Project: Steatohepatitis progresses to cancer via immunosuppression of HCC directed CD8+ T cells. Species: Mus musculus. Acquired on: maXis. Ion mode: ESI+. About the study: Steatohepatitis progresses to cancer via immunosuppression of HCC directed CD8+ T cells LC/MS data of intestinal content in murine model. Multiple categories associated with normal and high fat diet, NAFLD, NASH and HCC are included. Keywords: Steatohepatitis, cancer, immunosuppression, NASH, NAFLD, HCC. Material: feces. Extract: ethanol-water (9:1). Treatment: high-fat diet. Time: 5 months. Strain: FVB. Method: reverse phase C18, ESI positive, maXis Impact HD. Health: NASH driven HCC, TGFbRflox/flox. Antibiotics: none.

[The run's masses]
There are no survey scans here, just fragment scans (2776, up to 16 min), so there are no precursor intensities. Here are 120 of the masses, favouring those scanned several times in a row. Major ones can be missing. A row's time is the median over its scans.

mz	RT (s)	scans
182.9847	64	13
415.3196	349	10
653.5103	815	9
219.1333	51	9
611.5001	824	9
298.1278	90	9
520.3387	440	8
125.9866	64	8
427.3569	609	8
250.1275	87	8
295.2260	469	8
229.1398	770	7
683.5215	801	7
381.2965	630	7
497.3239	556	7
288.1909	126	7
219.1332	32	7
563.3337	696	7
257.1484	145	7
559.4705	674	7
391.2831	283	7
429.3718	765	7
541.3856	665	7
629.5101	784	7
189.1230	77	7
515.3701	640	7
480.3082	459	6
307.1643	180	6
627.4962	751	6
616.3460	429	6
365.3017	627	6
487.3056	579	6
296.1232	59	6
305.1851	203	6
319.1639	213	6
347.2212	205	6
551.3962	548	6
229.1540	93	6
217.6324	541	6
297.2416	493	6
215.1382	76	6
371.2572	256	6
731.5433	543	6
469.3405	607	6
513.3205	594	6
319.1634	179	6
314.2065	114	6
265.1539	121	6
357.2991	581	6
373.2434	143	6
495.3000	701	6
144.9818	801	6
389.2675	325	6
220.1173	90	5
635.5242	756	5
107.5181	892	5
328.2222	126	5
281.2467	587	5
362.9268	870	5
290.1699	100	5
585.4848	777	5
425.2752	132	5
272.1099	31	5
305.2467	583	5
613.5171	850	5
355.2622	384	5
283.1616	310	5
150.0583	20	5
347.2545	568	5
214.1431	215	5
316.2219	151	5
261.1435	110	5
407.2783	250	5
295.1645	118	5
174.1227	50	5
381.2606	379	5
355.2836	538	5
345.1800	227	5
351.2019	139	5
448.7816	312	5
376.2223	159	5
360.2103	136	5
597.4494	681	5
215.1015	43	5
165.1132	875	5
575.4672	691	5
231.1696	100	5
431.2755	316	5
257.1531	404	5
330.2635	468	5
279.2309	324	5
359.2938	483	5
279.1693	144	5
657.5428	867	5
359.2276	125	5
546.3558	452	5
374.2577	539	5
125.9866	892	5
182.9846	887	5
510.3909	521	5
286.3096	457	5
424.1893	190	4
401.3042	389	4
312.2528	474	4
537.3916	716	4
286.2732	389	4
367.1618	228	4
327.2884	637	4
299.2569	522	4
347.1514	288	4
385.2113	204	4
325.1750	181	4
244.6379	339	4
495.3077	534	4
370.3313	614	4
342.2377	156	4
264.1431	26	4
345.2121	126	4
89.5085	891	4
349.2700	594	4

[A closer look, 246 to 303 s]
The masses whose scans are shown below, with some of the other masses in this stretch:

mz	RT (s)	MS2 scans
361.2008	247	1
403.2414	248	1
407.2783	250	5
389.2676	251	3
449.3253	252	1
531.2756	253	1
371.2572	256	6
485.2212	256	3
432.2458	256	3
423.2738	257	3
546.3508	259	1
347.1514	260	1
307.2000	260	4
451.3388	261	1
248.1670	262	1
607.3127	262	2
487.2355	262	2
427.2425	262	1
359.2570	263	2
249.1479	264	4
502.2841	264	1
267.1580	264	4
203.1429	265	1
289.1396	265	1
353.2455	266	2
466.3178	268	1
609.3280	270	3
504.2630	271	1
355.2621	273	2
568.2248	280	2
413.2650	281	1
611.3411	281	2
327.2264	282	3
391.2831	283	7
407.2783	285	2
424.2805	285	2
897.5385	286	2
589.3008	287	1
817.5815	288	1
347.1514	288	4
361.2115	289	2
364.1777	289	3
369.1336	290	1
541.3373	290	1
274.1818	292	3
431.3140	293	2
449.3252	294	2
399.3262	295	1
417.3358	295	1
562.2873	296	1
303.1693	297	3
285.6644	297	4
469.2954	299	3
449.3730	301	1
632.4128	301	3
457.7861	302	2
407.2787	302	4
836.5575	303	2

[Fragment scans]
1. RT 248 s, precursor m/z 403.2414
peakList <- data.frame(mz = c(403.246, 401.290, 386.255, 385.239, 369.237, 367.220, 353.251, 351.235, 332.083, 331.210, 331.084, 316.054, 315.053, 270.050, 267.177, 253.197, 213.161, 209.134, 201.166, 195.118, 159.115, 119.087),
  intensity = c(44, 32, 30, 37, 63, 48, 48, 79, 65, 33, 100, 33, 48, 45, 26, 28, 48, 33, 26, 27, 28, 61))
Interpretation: Precursor loses 2 H2O to 367.220.

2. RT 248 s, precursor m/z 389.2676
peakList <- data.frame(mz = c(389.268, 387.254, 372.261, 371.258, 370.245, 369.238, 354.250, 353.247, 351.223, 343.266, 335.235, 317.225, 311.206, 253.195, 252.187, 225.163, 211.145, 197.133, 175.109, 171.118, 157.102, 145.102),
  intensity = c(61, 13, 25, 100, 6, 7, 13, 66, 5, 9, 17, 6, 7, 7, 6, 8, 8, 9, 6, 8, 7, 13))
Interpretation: The ion is C24H37O4+.
Peaks:
- m/z 145.102 C11H13+
- m/z 157.102 C12H13+
- m/z 197.133 C15H17+
- m/z 225.163 C17H21+
- m/z 253.195 C19H25+
- m/z 317.225 C24H29+
- m/z 335.235 C24H31O+
- m/z 353.247 C24H33O2+
- m/z 371.258 C24H35O3+
- m/z 389.268 precursor

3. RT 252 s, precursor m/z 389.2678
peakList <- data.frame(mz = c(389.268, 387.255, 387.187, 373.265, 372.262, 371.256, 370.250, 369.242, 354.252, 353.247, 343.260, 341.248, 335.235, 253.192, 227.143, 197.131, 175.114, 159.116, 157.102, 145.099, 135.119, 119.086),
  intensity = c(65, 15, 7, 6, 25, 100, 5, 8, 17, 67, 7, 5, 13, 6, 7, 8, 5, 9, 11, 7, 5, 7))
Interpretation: The ion is C24H37O4+.
Candidates, with the chance of each:
- 3beta-Hydroxy-11-oxo-5beta-chol-8-en-24-oic Acid, CC(CCC(=O)O)C1CCC2C3=C(C(=O)CC21C)C1(C)CCC(O)CC1CC3 as [M+H]+ 0.04
- 3,12-Diketocholanic acid, CC(CCC(=O)O)C1CCC2C3CCC4CC(=O)CCC4(C)C3CC(=O)C12C as [M+H]+ 0.04
- 3beta,7alpha,12alpha-Trihydroxychol-5-en-24-oic Acid, CC(CCC(=O)O)C1CCC2C3C(O)C=C4CC(O)CCC4(C)C3CC(O)C12C as [M+H-H2O]+ 0.03
- not listed 0.89
Peaks:
- m/z 119.086 C9H11+
- m/z 157.102 C12H13+
- m/z 159.116 C12H15+
- m/z 227.143 C16H19O+
- m/z 335.235 C24H31O+
- m/z 341.248 C23H33O2+
- m/z 353.247 C24H33O2+
- m/z 371.256 C24H35O3+
- m/z 389.268 precursor

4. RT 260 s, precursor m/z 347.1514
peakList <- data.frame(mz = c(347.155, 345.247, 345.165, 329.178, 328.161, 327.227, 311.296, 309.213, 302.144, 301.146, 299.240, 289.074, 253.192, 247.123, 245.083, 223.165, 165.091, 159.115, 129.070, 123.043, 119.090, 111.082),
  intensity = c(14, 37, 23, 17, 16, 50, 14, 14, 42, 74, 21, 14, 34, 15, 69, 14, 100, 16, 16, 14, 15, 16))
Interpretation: Precursor loses CH2O2 to 301.146. Low-mass fragments fit 165.091 C10H13O2+, 129.070 C10H9+. Ranked ion formulas (unconfirmed): C19H24ClN2O2+, score 0.28.

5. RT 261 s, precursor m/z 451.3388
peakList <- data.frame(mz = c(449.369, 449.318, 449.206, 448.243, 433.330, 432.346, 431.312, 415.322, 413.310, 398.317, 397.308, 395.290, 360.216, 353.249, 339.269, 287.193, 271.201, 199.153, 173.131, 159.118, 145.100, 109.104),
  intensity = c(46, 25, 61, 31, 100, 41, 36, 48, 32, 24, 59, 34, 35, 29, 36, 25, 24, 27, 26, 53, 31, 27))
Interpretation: Ion formula probably C27H47O5+. This spectrum alone may not be enough to confirm it. Much of the strong signal is not assigned to this ion.

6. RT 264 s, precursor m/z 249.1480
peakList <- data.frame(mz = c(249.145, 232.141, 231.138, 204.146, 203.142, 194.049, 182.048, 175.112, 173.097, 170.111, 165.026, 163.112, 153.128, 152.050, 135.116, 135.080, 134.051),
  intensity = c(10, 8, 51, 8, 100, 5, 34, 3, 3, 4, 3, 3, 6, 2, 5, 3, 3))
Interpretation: The ion is C15H21O3+.
Peaks:
- m/z 135.116 C10H15+
- m/z 153.128 C10H17O+
- m/z 203.142 C14H19O+
- m/z 231.138 C15H19O2+

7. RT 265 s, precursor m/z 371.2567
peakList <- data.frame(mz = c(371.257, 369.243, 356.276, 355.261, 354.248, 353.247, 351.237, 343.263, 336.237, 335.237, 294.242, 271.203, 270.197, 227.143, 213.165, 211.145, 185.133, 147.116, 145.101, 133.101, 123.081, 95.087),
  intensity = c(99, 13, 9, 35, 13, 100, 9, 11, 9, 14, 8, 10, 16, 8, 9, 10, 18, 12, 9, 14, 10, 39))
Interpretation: The ion is C24H35O3+.
Peaks:
- m/z 123.081 C8H11O+
- m/z 133.101 C10H13+
- m/z 145.101 C11H13+
- m/z 147.116 C11H15+
- m/z 227.143 C16H19O+
- m/z 270.197 C19H26O+•
- m/z 335.237 C24H31O+
- m/z 343.263 C23H35O2+
- m/z 353.247 C24H33O2+
- m/z 371.257 precursor

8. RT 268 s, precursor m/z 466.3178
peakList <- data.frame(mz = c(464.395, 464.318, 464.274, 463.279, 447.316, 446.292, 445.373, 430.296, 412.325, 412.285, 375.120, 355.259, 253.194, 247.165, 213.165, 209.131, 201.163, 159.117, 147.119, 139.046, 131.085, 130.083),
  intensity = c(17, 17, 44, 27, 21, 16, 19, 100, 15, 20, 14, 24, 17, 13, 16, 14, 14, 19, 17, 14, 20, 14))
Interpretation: Low-mass fragments fit 159.117 C12H15+, 131.085 C10H11+.

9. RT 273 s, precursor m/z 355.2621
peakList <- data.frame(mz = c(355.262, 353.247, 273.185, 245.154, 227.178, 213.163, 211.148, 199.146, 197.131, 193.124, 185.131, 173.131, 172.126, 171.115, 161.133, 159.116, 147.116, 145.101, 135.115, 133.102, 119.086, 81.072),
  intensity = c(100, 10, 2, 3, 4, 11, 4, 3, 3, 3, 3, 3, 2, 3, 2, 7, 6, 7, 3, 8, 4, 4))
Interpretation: The ion is C24H35O2+.
Peaks:
- m/z 119.086 C9H11+
- m/z 133.102 C10H13+
- m/z 145.101 C11H13+
- m/z 147.116 C11H15+
- m/z 159.116 C12H15+
- m/z 161.133 C12H17+
- m/z 197.131 C15H17+
- m/z 211.148 C16H19+
- m/z 213.163 C16H21+
- m/z 245.154 C16H21O2+
- m/z 273.185 C18H25O2+
- m/z 355.262 precursor

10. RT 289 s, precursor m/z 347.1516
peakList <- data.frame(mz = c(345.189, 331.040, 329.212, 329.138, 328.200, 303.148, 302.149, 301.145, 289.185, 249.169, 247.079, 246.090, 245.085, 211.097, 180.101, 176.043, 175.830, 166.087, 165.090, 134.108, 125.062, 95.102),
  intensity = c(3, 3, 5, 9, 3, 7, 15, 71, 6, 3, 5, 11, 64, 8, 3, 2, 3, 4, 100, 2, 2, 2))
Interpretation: The ion is C16H27O6S+. This ion alone may not settle the call.
Peaks:
- m/z 165.090 C10H13O2+
- m/z 211.097 C11H15O4+
- m/z 245.085 C11H17O4S+
- m/z 247.079 C14H15O2S+

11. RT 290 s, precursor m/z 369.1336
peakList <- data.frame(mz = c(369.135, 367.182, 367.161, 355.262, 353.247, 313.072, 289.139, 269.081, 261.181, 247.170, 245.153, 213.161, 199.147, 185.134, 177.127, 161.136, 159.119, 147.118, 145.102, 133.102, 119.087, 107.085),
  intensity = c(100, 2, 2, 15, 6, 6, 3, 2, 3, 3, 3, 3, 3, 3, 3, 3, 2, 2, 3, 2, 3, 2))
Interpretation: The ion is C16H26NaO6S+. This ion alone may not settle the call.

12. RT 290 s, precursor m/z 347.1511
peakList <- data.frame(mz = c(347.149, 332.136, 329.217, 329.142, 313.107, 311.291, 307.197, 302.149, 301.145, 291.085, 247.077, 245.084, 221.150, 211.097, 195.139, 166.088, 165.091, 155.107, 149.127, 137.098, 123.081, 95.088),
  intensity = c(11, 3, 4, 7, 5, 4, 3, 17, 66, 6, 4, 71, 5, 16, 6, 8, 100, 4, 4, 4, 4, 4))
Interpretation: The ion is C16H27O6S+. This ion alone may not settle the call.
Peaks:
- m/z 155.107 C9H15O2+
- m/z 165.091 C10H13O2+
- m/z 245.084 C11H17O4S+
- m/z 247.077 C14H15O2S+
- m/z 329.142 C16H25O5S+
- m/z 347.149 precursor

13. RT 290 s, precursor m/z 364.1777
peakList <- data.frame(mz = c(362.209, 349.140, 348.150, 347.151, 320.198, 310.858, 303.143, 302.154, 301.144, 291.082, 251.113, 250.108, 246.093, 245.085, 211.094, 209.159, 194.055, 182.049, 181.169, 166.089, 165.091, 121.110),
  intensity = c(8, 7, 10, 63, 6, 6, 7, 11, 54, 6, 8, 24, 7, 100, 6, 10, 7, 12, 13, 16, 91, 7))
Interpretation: The ion is C16H30NO6S+.
Peaks:
- m/z 165.091 C10H13O2+
- m/z 166.089 C6H16NO2S+
- m/z 182.049 C5H12NO4S+
- m/z 245.085 C11H17O4S+
- m/z 250.108 C13H16NO4+
- m/z 347.151 C16H27O6S+

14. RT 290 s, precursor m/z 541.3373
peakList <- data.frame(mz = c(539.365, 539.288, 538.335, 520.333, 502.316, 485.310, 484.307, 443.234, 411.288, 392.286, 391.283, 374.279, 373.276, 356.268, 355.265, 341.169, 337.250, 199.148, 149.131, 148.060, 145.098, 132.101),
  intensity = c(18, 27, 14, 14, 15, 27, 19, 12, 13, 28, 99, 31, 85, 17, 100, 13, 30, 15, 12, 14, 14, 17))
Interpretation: Ion formula probably C29H49O9+. This scan alone may not settle the call.

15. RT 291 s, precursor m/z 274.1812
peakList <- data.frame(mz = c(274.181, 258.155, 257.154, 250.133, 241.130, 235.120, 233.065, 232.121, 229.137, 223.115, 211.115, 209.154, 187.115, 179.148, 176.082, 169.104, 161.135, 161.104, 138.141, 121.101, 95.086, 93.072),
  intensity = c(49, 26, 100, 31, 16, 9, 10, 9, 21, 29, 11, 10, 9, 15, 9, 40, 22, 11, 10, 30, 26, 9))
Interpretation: Precursor loses NH3 to 257.154. Low-mass fragments fit 121.101 C9H13+, 95.086 C7H11+.

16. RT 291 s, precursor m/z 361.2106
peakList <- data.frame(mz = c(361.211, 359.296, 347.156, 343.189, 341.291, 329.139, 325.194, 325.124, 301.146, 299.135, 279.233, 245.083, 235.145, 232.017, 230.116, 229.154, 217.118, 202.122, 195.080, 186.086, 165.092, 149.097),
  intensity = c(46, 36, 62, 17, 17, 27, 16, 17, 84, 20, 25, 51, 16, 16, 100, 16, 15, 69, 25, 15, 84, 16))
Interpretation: Ion formula probably C20H29N2O4+.

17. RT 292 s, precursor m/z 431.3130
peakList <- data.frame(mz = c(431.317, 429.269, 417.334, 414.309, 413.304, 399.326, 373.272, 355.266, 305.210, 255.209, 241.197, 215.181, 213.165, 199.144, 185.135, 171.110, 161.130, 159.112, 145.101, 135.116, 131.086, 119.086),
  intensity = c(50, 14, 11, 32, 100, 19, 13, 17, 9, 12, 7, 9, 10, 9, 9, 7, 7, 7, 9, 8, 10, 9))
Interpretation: Ion formula probably C27H43O4+.
Peaks:
- m/z 119.086 C9H11+
- m/z 131.086 C10H11+
- m/z 135.116 C10H15+
- m/z 145.101 C11H13+
- m/z 213.165 C16H21+
- m/z 305.210 C19H29O3+
- m/z 373.272 C24H37O3+
- m/z 413.304 C27H41O3+
- m/z 431.317 precursor

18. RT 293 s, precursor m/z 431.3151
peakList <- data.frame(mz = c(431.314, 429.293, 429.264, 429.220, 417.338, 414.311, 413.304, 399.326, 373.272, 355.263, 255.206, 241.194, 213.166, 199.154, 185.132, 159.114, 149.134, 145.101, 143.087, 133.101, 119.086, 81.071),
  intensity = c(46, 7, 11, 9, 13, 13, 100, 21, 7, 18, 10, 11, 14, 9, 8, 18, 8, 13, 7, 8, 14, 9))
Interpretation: The ion is C27H43O4+.
Peaks:
- m/z 133.101 C10H13+
- m/z 145.101 C11H13+
- m/z 185.132 C14H17+
- m/z 241.194 C18H25+
- m/z 355.263 C24H35O2+
- m/z 373.272 C24H37O3+
- m/z 413.304 C27H41O3+
- m/z 431.314 precursor

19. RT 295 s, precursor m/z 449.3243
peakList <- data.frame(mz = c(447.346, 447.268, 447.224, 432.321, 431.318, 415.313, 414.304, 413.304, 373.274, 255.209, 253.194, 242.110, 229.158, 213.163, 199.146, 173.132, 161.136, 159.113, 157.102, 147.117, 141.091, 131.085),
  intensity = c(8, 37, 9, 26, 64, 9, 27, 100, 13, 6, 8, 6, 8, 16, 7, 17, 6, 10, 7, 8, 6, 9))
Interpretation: Ion C27H45O5+, likely [M+H]+ of C27H44O5; structure open.

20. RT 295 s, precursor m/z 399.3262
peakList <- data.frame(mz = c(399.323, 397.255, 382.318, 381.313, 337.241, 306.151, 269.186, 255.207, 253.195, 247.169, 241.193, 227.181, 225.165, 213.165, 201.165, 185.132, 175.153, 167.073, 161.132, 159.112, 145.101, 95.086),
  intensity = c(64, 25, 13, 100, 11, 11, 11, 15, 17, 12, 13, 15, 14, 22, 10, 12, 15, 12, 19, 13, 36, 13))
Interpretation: Ion formula probably C27H43O2+.

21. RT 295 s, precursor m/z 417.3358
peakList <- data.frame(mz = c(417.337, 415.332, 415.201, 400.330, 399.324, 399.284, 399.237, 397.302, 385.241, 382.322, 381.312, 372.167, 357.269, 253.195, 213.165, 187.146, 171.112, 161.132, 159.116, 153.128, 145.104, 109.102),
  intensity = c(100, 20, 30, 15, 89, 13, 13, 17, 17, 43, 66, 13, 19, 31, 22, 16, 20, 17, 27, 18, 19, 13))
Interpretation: The ion is C27H45O3+.

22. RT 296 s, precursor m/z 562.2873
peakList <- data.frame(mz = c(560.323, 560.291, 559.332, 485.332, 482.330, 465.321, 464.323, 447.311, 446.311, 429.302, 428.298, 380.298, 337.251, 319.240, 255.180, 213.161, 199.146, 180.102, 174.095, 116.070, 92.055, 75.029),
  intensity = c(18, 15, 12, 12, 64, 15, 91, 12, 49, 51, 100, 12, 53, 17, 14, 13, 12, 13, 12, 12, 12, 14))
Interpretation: Precursor loses SO3 to 482.330. Low-mass fragments fit 116.070 C5H10NO2+.

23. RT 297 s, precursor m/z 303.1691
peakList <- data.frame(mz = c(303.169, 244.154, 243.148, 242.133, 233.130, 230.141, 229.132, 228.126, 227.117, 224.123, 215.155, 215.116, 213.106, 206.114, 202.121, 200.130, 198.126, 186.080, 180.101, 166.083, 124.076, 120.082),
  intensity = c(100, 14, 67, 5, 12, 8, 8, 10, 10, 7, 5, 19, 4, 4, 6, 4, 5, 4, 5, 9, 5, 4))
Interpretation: Ion C17H23N2O3+, likely [M+H]+ of C17H22N2O3; structure open. This scan alone may not settle the call.
Candidates for C17H22N2O3 [M+H]+, with the chance of each:
- CCC1=C(CC)C(=Cc2[nH]cc(CCC(=O)O)c2C)NC1=O 0.11
- CCC1=C(C)C(=O)NC1=Cc1[nH]c(C)c(CCC(=O)O)c1C 0.09
- CCC1=C(C)C(=O)NC1=Cc1cc(C)c(CCCC(=O)O)[nH]1 0.06
- CCC1=C(C)C(=O)NC1=Cc1[nH]c(C)c(CC(=O)OC)c1C 0.03
- not listed 0.71
Peaks:
- m/z 124.076 C7H10NO+
- m/z 180.101 C10H14NO2+
- m/z 215.155 C14H19N2+
- m/z 227.117 C14H15N2O+
- m/z 228.126 C14H16N2O+•
- m/z 229.132 C14H17N2O+
- m/z 230.141 C14H18N2O+•
- m/z 243.148 C15H19N2O+
- m/z 303.169 precursor

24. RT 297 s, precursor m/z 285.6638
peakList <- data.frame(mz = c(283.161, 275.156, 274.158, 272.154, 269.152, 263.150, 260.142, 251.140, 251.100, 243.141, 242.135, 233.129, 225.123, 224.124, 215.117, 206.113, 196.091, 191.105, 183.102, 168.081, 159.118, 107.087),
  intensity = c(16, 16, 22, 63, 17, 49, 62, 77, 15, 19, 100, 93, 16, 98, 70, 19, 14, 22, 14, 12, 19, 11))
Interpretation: Unassigned.

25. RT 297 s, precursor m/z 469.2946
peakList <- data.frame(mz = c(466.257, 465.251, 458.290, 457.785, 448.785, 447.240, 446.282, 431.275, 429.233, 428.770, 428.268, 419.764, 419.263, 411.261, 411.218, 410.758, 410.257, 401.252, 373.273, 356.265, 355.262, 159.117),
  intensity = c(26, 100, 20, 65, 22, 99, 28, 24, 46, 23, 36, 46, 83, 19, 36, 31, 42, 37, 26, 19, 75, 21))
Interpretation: Low-mass fragments fit 159.117 C12H15+.

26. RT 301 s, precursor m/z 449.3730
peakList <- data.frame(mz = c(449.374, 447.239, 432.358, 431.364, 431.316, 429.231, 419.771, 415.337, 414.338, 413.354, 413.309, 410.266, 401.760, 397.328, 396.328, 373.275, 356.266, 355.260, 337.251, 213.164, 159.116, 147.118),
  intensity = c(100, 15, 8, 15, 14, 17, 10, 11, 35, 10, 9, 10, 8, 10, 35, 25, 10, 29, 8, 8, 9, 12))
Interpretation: Ion formula probably C27H49N2O3+.

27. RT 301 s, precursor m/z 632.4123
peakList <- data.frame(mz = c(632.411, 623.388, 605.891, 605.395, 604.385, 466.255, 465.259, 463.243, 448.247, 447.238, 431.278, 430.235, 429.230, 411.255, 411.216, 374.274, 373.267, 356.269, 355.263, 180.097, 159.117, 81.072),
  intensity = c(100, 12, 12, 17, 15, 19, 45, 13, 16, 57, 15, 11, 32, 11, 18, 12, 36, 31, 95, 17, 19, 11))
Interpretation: Unknown.

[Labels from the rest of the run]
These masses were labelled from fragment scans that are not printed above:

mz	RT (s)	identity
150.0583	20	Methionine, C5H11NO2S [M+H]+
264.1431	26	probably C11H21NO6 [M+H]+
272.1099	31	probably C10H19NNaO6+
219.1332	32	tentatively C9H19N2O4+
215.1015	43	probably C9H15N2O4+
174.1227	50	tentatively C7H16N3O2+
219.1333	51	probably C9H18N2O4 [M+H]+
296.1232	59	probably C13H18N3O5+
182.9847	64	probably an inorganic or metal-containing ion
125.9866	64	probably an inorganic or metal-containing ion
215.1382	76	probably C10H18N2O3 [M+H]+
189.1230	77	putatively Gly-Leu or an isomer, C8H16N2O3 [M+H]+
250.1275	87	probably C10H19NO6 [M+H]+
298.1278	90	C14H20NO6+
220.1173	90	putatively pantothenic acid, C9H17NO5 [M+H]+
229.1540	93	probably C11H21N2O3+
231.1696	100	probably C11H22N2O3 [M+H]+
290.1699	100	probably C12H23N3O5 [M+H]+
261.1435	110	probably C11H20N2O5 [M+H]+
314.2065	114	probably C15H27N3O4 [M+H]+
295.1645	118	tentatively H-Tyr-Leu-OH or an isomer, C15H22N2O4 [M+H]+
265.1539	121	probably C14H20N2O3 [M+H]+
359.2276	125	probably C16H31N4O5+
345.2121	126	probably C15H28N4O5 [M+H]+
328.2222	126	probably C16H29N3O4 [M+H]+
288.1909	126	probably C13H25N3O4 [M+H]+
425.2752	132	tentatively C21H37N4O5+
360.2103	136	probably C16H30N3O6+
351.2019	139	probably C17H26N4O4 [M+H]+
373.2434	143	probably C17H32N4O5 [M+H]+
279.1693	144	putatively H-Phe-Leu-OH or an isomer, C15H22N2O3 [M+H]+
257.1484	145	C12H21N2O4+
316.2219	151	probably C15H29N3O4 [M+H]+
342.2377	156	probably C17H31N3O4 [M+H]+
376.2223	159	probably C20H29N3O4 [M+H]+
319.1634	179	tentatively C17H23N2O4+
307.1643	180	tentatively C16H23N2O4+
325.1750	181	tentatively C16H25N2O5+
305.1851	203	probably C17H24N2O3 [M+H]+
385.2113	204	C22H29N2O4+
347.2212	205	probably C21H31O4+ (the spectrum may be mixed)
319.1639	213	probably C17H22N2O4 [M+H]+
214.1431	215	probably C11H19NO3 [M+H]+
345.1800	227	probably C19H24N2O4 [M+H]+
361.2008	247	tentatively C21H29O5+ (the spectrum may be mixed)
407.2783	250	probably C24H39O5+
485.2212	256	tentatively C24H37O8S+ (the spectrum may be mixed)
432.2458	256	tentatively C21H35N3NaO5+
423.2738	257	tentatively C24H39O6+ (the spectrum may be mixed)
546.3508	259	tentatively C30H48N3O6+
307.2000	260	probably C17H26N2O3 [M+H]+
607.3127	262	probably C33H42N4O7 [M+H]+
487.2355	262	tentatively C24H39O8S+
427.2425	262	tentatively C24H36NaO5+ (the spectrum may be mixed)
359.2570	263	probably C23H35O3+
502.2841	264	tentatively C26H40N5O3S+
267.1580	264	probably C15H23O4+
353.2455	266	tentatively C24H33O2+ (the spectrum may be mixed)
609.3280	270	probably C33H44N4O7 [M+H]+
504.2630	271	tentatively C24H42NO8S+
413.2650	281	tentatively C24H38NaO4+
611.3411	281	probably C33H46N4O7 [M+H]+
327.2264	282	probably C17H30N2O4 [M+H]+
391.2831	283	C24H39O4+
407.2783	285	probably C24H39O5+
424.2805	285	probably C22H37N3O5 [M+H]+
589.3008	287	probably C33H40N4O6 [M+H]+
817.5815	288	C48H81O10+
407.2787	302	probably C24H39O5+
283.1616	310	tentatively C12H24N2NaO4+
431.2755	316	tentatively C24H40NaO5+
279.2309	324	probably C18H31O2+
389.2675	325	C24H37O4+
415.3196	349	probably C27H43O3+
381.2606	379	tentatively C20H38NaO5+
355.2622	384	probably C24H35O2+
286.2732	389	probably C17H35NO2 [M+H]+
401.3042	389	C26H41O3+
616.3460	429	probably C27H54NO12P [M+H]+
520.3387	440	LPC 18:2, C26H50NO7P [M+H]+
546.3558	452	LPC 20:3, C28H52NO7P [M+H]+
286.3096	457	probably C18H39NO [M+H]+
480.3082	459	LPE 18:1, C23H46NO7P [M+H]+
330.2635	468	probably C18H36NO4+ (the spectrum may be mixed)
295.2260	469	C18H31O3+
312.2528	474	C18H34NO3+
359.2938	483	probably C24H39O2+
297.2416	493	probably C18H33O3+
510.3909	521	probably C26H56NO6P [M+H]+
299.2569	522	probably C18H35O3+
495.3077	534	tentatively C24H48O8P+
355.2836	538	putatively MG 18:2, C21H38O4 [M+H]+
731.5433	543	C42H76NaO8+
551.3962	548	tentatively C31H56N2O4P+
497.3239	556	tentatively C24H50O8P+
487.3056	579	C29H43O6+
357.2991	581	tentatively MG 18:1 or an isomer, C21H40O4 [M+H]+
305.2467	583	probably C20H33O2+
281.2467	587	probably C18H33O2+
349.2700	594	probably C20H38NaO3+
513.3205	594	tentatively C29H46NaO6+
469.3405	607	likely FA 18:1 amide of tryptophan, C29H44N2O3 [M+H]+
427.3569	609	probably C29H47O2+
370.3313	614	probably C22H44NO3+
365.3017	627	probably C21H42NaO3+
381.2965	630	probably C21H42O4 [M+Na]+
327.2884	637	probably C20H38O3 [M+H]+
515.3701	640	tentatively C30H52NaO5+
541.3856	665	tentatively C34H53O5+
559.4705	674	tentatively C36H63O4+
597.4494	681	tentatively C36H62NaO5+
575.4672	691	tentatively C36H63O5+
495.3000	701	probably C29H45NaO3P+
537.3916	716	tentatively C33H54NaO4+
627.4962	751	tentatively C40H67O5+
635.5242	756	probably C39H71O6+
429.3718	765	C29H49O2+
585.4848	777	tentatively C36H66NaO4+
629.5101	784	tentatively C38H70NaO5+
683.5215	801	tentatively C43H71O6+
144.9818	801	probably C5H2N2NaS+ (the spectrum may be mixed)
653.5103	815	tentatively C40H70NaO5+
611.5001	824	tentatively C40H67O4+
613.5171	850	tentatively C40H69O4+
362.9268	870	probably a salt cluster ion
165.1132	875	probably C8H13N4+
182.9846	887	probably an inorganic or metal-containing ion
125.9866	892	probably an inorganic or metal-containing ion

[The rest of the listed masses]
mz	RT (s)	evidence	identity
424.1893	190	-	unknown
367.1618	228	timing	probably [M+Na]+ of the molecule that gives 345.1800 (C19H24N2O4)
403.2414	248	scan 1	unknown
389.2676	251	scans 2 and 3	C24H37O4+
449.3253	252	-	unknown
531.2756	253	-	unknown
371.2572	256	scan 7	C24H35O3+
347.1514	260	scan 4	unknown
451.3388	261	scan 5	tentatively C27H47O5+ (the spectrum may be mixed)
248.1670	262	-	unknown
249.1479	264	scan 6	C15H21O3+
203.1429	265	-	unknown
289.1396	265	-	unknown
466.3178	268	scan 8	unknown
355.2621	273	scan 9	C24H35O2+
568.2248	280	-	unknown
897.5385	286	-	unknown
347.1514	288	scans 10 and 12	probably C16H27O6S+
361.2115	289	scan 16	tentatively C20H29N2O4+
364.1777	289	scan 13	C16H30NO6S+
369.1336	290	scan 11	probably C16H26NaO6S+
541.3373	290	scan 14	tentatively C29H49O9+
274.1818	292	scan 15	unknown
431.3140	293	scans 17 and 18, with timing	probably [M+H-H2O]+ of the molecule that gives 449.3252 (C27H44O5)
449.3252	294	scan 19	probably C27H44O5 [M+H]+
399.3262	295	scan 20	tentatively C27H43O2+
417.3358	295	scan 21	probably C27H45O3+
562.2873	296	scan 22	unknown
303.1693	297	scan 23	probably C17H22N2O3 [M+H]+
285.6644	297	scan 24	unknown
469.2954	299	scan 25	unknown
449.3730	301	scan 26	tentatively C27H49N2O3+
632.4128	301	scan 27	unknown
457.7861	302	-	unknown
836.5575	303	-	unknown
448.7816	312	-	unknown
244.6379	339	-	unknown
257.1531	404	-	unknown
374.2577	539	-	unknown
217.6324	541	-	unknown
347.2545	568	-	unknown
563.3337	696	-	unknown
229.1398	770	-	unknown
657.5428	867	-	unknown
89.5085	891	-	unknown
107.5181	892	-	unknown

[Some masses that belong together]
- At 227 s, 2 masses probably come from one molecule, C19H24N2O4: 345.1800 [M+H]+ and 367.1618 [M+Na]+.
- At 294 s, 2 masses probably come from one molecule, C27H44O5: 449.3252 [M+H]+ and 431.3140 [M+H-H2O]+.